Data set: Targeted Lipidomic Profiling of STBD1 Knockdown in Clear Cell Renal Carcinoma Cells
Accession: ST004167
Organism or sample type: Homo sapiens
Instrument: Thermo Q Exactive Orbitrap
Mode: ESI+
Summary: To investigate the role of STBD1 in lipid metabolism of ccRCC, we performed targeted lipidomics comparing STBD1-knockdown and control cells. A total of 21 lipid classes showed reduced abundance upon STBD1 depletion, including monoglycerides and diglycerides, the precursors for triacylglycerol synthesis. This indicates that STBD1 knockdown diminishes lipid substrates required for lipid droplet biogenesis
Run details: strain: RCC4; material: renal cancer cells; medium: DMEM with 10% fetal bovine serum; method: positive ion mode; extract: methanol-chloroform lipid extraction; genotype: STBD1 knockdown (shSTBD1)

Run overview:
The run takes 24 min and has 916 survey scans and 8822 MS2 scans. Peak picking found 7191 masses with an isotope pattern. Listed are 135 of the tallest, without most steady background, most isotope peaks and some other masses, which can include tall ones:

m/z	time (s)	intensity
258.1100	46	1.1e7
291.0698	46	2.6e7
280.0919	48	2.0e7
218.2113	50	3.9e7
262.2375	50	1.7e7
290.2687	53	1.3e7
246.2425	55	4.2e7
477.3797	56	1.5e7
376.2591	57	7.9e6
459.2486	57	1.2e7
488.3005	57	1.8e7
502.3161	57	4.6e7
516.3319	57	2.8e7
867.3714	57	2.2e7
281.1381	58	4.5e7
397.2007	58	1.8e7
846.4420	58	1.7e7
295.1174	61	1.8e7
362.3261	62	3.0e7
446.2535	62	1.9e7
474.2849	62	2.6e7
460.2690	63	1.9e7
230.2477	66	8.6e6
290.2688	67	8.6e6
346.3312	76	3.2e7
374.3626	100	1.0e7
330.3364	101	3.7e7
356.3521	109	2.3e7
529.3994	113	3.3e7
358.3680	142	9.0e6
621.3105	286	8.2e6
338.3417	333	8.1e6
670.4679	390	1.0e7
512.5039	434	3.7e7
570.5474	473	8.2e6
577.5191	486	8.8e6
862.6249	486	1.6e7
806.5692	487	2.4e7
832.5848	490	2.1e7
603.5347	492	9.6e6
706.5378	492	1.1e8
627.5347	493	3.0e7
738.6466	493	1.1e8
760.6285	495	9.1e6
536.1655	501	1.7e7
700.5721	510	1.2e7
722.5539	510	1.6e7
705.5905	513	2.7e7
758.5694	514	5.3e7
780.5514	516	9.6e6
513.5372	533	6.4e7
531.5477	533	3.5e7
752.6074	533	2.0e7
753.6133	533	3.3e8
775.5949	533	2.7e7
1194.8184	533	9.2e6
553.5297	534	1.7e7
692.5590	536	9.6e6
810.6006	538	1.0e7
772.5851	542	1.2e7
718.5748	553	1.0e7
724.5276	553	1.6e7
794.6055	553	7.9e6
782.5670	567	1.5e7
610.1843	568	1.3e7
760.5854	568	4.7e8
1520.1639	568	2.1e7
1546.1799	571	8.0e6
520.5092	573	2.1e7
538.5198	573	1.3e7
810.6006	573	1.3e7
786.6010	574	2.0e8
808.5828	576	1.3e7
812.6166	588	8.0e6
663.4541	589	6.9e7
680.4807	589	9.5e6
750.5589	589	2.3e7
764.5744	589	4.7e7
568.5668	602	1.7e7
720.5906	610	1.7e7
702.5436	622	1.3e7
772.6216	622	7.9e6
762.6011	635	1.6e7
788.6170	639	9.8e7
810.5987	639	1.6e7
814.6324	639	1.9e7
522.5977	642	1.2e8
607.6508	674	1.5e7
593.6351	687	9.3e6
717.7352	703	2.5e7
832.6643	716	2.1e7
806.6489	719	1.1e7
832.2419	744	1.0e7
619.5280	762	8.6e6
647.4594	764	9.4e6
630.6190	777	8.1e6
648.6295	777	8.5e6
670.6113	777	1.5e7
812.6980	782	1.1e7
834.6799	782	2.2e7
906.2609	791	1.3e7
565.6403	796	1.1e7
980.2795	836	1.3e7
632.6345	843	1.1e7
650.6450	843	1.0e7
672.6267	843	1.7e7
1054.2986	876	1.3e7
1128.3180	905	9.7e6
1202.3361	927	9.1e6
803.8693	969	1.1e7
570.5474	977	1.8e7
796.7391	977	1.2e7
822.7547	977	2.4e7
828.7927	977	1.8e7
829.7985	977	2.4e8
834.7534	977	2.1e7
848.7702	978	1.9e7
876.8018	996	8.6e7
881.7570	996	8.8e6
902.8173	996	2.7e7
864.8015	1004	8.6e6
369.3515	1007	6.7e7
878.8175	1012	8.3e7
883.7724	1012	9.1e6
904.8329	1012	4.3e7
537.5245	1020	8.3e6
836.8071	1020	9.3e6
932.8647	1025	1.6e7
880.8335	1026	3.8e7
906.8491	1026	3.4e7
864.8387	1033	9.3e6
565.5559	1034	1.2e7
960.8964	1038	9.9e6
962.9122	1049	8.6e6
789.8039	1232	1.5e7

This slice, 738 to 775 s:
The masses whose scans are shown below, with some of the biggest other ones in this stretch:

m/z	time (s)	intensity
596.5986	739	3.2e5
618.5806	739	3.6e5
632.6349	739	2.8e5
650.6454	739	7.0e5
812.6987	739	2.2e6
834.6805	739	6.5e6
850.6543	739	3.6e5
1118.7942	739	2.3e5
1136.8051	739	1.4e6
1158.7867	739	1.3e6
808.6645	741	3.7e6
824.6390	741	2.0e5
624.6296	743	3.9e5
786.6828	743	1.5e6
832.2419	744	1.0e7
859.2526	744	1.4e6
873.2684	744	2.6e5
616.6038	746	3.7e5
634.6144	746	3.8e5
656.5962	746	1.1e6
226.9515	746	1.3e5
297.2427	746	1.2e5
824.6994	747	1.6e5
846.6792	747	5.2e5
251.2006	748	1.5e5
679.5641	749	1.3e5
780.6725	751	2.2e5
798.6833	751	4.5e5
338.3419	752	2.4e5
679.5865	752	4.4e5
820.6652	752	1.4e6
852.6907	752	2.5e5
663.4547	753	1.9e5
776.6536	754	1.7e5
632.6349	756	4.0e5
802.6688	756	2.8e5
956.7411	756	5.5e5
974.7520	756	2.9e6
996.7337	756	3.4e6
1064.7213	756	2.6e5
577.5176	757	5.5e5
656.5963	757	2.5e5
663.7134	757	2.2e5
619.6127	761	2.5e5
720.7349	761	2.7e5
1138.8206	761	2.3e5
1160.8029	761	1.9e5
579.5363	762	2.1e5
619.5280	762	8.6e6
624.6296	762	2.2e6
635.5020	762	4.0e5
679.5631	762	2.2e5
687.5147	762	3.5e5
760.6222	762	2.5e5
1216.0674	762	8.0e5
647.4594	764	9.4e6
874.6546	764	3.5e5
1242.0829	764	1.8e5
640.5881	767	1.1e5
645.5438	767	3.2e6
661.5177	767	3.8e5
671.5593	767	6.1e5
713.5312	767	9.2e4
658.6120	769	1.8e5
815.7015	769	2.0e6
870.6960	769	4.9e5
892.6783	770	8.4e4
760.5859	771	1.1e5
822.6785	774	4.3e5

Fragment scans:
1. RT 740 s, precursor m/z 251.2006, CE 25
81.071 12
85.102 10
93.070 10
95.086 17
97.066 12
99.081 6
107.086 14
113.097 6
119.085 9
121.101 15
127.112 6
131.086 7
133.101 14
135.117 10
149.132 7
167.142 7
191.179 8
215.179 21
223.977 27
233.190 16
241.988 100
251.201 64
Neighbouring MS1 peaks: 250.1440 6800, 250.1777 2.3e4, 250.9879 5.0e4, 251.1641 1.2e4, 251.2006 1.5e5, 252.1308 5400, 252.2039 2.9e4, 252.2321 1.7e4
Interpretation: Ion formula C16H27O2+; adduct and structure open.

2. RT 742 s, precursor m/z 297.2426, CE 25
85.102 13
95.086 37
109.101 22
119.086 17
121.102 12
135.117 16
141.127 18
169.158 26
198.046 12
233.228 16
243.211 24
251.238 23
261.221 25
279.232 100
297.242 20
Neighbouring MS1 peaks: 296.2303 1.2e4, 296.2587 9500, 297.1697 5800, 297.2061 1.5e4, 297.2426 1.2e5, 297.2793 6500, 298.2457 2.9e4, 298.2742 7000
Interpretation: Ion formula C18H33O3+; adduct and structure open. Confidence 1.00.

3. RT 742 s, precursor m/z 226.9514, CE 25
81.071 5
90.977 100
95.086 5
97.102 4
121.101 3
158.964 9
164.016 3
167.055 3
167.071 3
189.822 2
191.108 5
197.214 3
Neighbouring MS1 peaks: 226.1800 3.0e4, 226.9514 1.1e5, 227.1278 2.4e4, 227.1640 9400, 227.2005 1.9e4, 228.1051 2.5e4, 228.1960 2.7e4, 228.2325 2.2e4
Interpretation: Likely salt cluster ion. Confidence 0.97.

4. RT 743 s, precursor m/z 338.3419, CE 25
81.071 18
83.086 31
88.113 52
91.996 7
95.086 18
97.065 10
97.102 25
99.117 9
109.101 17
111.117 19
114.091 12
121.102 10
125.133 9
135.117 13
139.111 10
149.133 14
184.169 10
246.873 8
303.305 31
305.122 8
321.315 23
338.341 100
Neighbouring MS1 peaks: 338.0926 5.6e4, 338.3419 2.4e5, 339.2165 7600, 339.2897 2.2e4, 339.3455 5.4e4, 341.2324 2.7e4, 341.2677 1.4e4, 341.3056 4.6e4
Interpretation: Fragments: 303.305 C22H39+, 97.102 C7H13+, 88.113 C5H14N+, 83.086 C6H11+. Ion C22H44NO+, likely [M+H]+ of C22H43NO; structure open. Confidence 0.88. Likely class: Fatty Acyls.

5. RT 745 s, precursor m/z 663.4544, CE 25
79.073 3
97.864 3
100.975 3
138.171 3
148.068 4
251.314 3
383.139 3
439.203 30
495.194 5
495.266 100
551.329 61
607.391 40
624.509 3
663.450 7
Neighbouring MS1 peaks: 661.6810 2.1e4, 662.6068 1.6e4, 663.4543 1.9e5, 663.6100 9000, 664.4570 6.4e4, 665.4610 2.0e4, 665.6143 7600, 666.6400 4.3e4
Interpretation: Ion formula probably C42H64O4P+. The call may need more than this one scan.

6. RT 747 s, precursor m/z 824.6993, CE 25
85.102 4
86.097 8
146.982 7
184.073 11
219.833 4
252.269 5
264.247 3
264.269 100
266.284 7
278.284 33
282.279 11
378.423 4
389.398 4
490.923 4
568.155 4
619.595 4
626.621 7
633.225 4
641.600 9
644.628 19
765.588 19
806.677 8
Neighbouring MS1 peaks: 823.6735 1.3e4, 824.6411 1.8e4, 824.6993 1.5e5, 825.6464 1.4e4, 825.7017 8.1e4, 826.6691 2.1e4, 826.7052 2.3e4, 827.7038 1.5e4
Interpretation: HexCer 43:2;O2, C49H93NO8, [M+H]+; hexosylceramide by its class-specific fragments.

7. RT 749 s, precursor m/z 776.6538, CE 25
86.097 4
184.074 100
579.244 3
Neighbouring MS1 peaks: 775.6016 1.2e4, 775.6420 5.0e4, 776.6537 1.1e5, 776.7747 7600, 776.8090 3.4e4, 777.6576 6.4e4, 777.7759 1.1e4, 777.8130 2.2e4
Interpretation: Fragment formulas: 184.074 C5H15NO4P+, 86.097 C5H12N+. [M+H]+ of PC O-36:0, C44H90NO7P (rule-based lipid annotation).

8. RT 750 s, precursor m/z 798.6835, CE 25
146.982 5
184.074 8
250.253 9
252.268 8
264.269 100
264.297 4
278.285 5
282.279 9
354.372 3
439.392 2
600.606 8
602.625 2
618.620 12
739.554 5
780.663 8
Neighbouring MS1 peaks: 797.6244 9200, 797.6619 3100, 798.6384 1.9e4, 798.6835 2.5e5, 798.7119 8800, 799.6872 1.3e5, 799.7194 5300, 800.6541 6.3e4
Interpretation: Level 3: HexCer 18:1;O2/23:0 | C47H91NO8 | [M+H]+.

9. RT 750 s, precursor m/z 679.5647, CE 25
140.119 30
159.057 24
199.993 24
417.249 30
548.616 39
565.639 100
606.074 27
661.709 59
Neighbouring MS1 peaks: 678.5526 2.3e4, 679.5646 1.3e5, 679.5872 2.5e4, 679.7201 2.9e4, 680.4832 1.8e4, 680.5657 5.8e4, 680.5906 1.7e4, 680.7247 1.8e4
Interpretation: Likely inorganic or metal-containing ion. This scan alone may not settle the call. Confidence 0.78.

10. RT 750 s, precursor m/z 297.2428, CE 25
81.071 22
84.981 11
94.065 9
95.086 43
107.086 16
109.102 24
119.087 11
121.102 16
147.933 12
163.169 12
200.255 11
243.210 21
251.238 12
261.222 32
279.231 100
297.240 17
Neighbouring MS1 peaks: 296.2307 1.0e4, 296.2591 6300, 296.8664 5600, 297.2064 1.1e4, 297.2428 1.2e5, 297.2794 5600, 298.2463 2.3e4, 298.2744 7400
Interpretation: Ion formula C18H33O3+; adduct and structure open.

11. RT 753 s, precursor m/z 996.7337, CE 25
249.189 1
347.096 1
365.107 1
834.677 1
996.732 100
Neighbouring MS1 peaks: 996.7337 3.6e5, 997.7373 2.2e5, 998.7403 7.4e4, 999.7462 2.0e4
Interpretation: Ion formula probably C54H103NNaO13+. Confidence 0.90. Likely class: Sphingolipids. This scan alone may not settle the call.

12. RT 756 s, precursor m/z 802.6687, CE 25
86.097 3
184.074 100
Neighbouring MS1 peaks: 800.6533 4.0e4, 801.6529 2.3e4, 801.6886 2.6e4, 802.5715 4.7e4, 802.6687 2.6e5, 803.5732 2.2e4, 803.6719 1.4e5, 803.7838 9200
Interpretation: Lipid PC O-38:1 (C46H92NO7P, [M+H]+); chains and positions are not fixed. Confidence 1.00.

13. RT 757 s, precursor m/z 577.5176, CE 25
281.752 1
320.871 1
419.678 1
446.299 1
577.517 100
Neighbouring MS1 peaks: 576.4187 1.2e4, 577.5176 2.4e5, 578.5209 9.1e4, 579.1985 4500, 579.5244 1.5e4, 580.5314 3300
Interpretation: Likely inorganic or metal-containing ion. Confidence 0.65.

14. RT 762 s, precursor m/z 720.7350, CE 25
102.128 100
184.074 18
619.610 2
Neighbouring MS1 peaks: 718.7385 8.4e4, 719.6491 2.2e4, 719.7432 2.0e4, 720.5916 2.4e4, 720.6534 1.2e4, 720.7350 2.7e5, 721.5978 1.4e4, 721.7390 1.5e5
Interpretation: Formula candidates: C46H94N3O2+ 0.09. By mass alone: 102.128 C6H16N+.

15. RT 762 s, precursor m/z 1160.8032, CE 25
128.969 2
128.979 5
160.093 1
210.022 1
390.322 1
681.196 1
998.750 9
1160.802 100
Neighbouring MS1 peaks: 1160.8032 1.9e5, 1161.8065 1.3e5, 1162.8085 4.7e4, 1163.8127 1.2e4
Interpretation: [M+Na]+ of C60H115NO18; a weak lead is iGb3Cer d18:0/24:0, CCCCCCCCCCCCCCCCCCCCCCCC(=O)NC(COC1OC(CO)C(OC2OC(CO)C(O)C(OC3OC(CO)C(O)C(O)C3O)C2O)C(O)C1O)C(O)CCCCCCCCCCCCCCC or something close to it. Confidence 0.52. Likely class: Sphingolipids. Another ion of the same compound would help confirm this.

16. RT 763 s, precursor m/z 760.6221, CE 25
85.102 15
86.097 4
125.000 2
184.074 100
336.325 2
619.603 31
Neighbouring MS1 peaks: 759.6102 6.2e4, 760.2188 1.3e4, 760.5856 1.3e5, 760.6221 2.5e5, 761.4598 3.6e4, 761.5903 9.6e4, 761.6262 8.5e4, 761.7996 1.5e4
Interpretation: Fragments: 184.074 C5H15NO4P+, 86.097 C5H12N+, 85.102 C6H13+. Ion formula C43H87NO7P+; adduct and structure open. Confidence 0.98. Likely class: Glycerophospholipids.

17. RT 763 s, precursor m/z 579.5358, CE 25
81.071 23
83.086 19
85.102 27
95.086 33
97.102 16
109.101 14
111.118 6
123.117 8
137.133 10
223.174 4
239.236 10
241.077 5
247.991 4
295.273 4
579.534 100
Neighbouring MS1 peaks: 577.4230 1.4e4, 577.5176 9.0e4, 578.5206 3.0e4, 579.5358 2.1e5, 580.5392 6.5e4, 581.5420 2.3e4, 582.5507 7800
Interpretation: Ion formula C37H71O4+; adduct and structure open. Confidence 0.99. Likely class: Glycerolipids.

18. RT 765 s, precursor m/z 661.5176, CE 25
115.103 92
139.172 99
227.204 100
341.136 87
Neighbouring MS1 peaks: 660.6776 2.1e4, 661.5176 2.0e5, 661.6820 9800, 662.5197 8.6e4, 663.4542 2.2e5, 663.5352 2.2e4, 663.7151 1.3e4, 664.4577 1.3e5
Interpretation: Ion formula C39H74KO5+; adduct and structure open. Another ion of the same compound would help confirm this. Much of the strong signal is not assigned to this ion.

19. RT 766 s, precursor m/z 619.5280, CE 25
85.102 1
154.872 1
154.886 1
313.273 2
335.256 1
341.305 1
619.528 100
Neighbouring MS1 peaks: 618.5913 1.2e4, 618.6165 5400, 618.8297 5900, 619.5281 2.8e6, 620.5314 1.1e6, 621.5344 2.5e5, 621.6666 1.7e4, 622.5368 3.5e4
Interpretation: Ion formula C37H72NaO5+; adduct and structure open. This scan alone may not settle the call.

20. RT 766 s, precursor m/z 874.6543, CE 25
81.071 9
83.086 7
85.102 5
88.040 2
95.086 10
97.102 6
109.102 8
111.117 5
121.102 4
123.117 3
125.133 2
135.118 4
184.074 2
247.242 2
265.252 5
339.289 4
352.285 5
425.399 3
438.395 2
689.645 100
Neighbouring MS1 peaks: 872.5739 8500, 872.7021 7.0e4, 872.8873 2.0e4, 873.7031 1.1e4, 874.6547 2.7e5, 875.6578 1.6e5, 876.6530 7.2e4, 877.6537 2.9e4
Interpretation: Assigned product ions: 95.086 C7H11+, 81.071 C6H9+. [M+H]+ of PS 42:1, C48H92NO10P (rule-based lipid annotation).

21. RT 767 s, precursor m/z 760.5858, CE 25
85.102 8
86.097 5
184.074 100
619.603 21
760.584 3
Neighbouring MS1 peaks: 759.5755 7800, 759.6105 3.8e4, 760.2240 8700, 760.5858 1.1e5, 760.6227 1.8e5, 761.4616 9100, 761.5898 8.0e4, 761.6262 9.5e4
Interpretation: Ion C42H83NO8P+, likely [M+H]+ of C42H82NO8P; structure open. Confidence 0.92. Likely class: Glycerophospholipids. The spectrum may be mixed.

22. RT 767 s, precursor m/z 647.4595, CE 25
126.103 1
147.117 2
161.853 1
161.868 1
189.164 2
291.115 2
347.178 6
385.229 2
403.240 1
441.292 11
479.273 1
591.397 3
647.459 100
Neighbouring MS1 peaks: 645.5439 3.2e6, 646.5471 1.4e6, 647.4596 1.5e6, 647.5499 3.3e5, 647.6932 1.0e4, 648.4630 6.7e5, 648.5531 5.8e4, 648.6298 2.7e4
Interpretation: [M+H]+ of C42H63O3P; best candidate, uncertain: Irgafos 168, CC(C)(C)c1ccc(OP(Oc2ccc(C(C)(C)C)cc2C(C)(C)C)Oc2ccc(C(C)(C)C)cc2C(C)(C)C)c(C(C)(C)C)c1. Confidence 0.60. Likely class: Benzene and substituted derivatives.
Structure candidates for C42H63O3P [M+H]+, most likely first:
Irgafos 168, CC(C)(C)c1ccc(OP(Oc2ccc(C(C)(C)C)cc2C(C)(C)C)Oc2ccc(C(C)(C)C)cc2C(C)(C)C)c(C(C)(C)C)c1 (0.60)
tris(3,5-ditert-butylphenyl) phosphite, CC(C)(C)c1cc(OP(Oc2cc(C(C)(C)C)cc(C(C)(C)C)c2)Oc2cc(C(C)(C)C)cc(C(C)(C)C)c2)cc(C(C)(C)C)c1 (0.04)
something else (0.36)

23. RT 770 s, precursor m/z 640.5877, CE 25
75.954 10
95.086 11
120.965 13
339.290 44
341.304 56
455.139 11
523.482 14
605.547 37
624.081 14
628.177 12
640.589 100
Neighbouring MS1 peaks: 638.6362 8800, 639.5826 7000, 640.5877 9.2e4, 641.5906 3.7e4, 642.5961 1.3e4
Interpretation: Appears at about the same time as scan 18, and the two masses fit one molecule, C39H74O5, as [M+K]+ there and [M+NH4]+ here. So this ion is probably C39H78NO5+.

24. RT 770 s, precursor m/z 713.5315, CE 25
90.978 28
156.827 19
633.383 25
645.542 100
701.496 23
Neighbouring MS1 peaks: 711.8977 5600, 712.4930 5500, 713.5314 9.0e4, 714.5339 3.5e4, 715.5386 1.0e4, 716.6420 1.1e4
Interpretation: Formula candidates: C39H73N2O9+ 0.10.

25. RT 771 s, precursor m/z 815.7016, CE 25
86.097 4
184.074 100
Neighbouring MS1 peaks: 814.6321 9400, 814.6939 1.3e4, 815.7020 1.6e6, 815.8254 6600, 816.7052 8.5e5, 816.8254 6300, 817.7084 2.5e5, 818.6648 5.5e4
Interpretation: Lipid SM 42:1;O2 (C47H95N2O6P, [M+H]+); chains and positions are not fixed. Confidence 0.92.

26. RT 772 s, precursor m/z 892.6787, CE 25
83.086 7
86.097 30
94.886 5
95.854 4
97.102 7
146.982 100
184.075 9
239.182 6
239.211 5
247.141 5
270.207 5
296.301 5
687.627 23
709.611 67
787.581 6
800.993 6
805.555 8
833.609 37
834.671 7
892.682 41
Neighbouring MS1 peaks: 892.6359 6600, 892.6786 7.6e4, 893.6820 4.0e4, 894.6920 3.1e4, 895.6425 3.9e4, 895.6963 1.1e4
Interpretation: Assigned product ions: 833.609 C47H87NaO8P+, 687.627 C43H84NaO4+, 146.982 C2H5NaO4P+, 86.097 C5H12N+. Ion C50H96NNaO8P+, likely [M+Na]+ of C50H96NO8P; structure open. Confidence 0.95. Likely class: Glycerophospholipids.

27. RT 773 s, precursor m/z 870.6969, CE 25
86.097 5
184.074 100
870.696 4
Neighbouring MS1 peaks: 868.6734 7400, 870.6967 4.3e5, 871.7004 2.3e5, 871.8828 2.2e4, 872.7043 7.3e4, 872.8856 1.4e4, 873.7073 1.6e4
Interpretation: Comes out with scan 26, and together they fit one molecule, C50H96NO8P, as [M+Na]+ there and [M+H]+ here. That would make the ion C50H97NO8P+.

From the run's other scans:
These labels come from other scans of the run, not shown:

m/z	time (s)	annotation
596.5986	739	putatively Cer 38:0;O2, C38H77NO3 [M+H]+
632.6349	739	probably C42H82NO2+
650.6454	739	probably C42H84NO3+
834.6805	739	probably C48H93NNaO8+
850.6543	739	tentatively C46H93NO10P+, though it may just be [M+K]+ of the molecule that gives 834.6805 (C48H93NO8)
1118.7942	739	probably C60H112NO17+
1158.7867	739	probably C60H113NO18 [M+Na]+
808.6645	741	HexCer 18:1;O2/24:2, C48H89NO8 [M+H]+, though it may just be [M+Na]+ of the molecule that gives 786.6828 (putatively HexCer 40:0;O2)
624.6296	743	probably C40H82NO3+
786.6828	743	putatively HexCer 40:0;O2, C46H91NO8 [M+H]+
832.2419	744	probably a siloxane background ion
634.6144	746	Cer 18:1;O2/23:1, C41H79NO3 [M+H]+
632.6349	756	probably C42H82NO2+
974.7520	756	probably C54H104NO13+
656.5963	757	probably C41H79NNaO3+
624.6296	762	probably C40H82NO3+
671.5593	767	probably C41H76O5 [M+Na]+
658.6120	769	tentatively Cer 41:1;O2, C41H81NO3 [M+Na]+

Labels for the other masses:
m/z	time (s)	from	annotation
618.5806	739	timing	probably [M+Na]+ of the molecule that gives 596.5986 (putatively Cer 38:0;O2)
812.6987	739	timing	probably [M+H]+ of the molecule that gives 834.6805 (C48H93NO8)
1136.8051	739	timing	probably [M+H]+ of the molecule that gives 1158.7867 (C60H113NO18)
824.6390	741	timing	probably [M+K]+ of the molecule that gives 786.6828 (putatively HexCer 40:0;O2)
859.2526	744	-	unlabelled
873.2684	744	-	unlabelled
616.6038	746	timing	probably [M+H-H2O]+ of the molecule that gives 634.6144 (Cer 18:1;O2/23:1)
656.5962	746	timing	probably [M+Na]+ of the molecule that gives 634.6144 (Cer 18:1;O2/23:1)
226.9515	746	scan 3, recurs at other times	probably a salt cluster ion (perhaps background, or a peak's tail)
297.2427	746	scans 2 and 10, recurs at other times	C18H33O3+ (perhaps background, or a peak's tail)
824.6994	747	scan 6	HexCer 43:2;O2, C49H93NO8 [M+H]+
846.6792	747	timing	probably [M+Na]+ of the molecule that gives 824.6994 (HexCer 43:2;O2)
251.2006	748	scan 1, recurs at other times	probably C16H27O2+ (perhaps background, or a peak's tail)
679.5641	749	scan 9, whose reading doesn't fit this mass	unlabelled
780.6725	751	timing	probably [M+H-H2O]+ of the molecule that gives 798.6833 (HexCer 18:1;O2/23:0)
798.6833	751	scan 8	HexCer 18:1;O2/23:0, C47H91NO8 [M+H]+
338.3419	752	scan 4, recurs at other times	probably C22H43NO [M+H]+ (perhaps background, or a peak's tail)
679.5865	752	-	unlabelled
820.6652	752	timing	probably [M+Na]+ of the molecule that gives 798.6833 (HexCer 18:1;O2/23:0)
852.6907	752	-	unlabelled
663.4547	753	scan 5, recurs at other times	tentatively C42H64O4P+ (perhaps background, or a peak's tail)
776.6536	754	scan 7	PC O-36:0, C44H90NO7P [M+H]+
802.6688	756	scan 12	PC O-38:1, C46H92NO7P [M+H]+
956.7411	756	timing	probably [M+H-H2O]+ of the molecule that gives 974.7520 (C54H103NO13)
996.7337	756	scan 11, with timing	probably [M+Na]+ of the molecule that gives 974.7520 (C54H103NO13)
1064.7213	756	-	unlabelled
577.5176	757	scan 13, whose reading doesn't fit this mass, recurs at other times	unlabelled (perhaps background, or a peak's tail)
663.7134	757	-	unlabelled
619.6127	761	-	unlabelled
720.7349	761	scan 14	unlabelled
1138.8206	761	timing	probably [M+H]+ of the molecule that gives 1160.8029 (tentatively iGb3Cer d18:0/24:0 or an isomer)
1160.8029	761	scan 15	tentatively iGb3Cer d18:0/24:0 or an isomer, C60H115NO18 [M+Na]+
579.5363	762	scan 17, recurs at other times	C37H71O4+ (perhaps background, or a peak's tail)
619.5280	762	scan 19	probably C37H72NaO5+, which with 635.5020 and 1216.0674 fits [M+Na]+ of C37H72O5
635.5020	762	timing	probably [M+K]+ of the molecule that gives 619.5280 (C37H72O5)
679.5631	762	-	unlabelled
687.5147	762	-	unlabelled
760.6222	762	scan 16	C43H87NO7P+
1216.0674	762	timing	probably [2M+Na]+ of the molecule that gives 619.5280 (C37H72O5)
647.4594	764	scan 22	tentatively Irgafos 168, C42H63O3P [M+H]+, usually a lab contaminant
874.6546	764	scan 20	PS 42:1, C48H92NO10P [M+H]+
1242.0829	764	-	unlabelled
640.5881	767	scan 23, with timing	probably [M+NH4]+ of the molecule that gives 661.5177 (C39H74O5)
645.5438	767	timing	probably [M+Na]+ of the molecule that gives 661.5177 (C39H74O5)
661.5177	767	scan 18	probably C39H74KO5+ (the spectrum may be mixed), which with 645.5438 and 640.5881 fits [M+K]+ of C39H74O5
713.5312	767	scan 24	unlabelled
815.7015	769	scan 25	SM 42:1;O2, C47H95N2O6P [M+H]+
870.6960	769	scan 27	probably C50H96NO8P [M+H]+
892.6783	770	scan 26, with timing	probably [M+Na]+ of the molecule that gives 870.6960 (C50H96NO8P)
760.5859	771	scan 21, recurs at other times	probably C42H82NO8P [M+H]+ (the spectrum may be mixed) (perhaps background, or a peak's tail)
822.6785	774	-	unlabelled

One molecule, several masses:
- At 739 s, 2 masses probably come from one molecule, putatively Cer 38:0;O2 (C38H77NO3): 596.5986 [M+H]+ and 618.5806 [M+Na]+.
- At 739 s, 2 masses probably come from one molecule, C60H113NO18: 1158.7867 [M+Na]+ and 1136.8051 [M+H]+.
- At 739 s, 2 masses probably come from one molecule, C48H93NO8: 834.6805 [M+Na]+ and 812.6987 [M+H]+.
- At 743 s, 2 masses probably come from one molecule, putatively HexCer 40:0;O2 (C46H91NO8): 786.6828 [M+H]+ and 824.6390 [M+K]+.
- At 746 s, 3 masses probably come from one molecule, Cer 18:1;O2/23:1 (C41H79NO3): 634.6144 [M+H]+, 656.5962 [M+Na]+ and 616.6038 [M+H-H2O]+.
- At 747 s, 2 masses probably come from one molecule, HexCer 43:2;O2 (C49H93NO8): 824.6994 [M+H]+ and 846.6792 [M+Na]+.
- At 751 s, 3 masses probably come from one molecule, HexCer 18:1;O2/23:0 (C47H91NO8): 798.6833 [M+H]+, 820.6652 [M+Na]+ and 780.6725 [M+H-H2O]+.
- At 756 s, 3 masses probably come from one molecule, C54H103NO13: 974.7520 [M+H]+, 996.7337 [M+Na]+ and 956.7411 [M+H-H2O]+.
- At 761 s, 2 masses probably come from one molecule, tentatively iGb3Cer d18:0/24:0 or an isomer (C60H115NO18): 1160.8029 [M+Na]+ and 1138.8206 [M+H]+.
- At 762 s, 3 masses probably come from one molecule, C37H72O5: 619.5280 [M+Na]+, 635.5020 [M+K]+ and 1216.0674 [2M+Na]+.
- At 767 s, 3 masses probably come from one molecule, C39H74O5: 661.5177 [M+K]+, 645.5438 [M+Na]+ and 640.5881 [M+NH4]+.
- At 769 s, 2 masses probably come from one molecule, C50H96NO8P: 870.6960 [M+H]+ and 892.6783 [M+Na]+.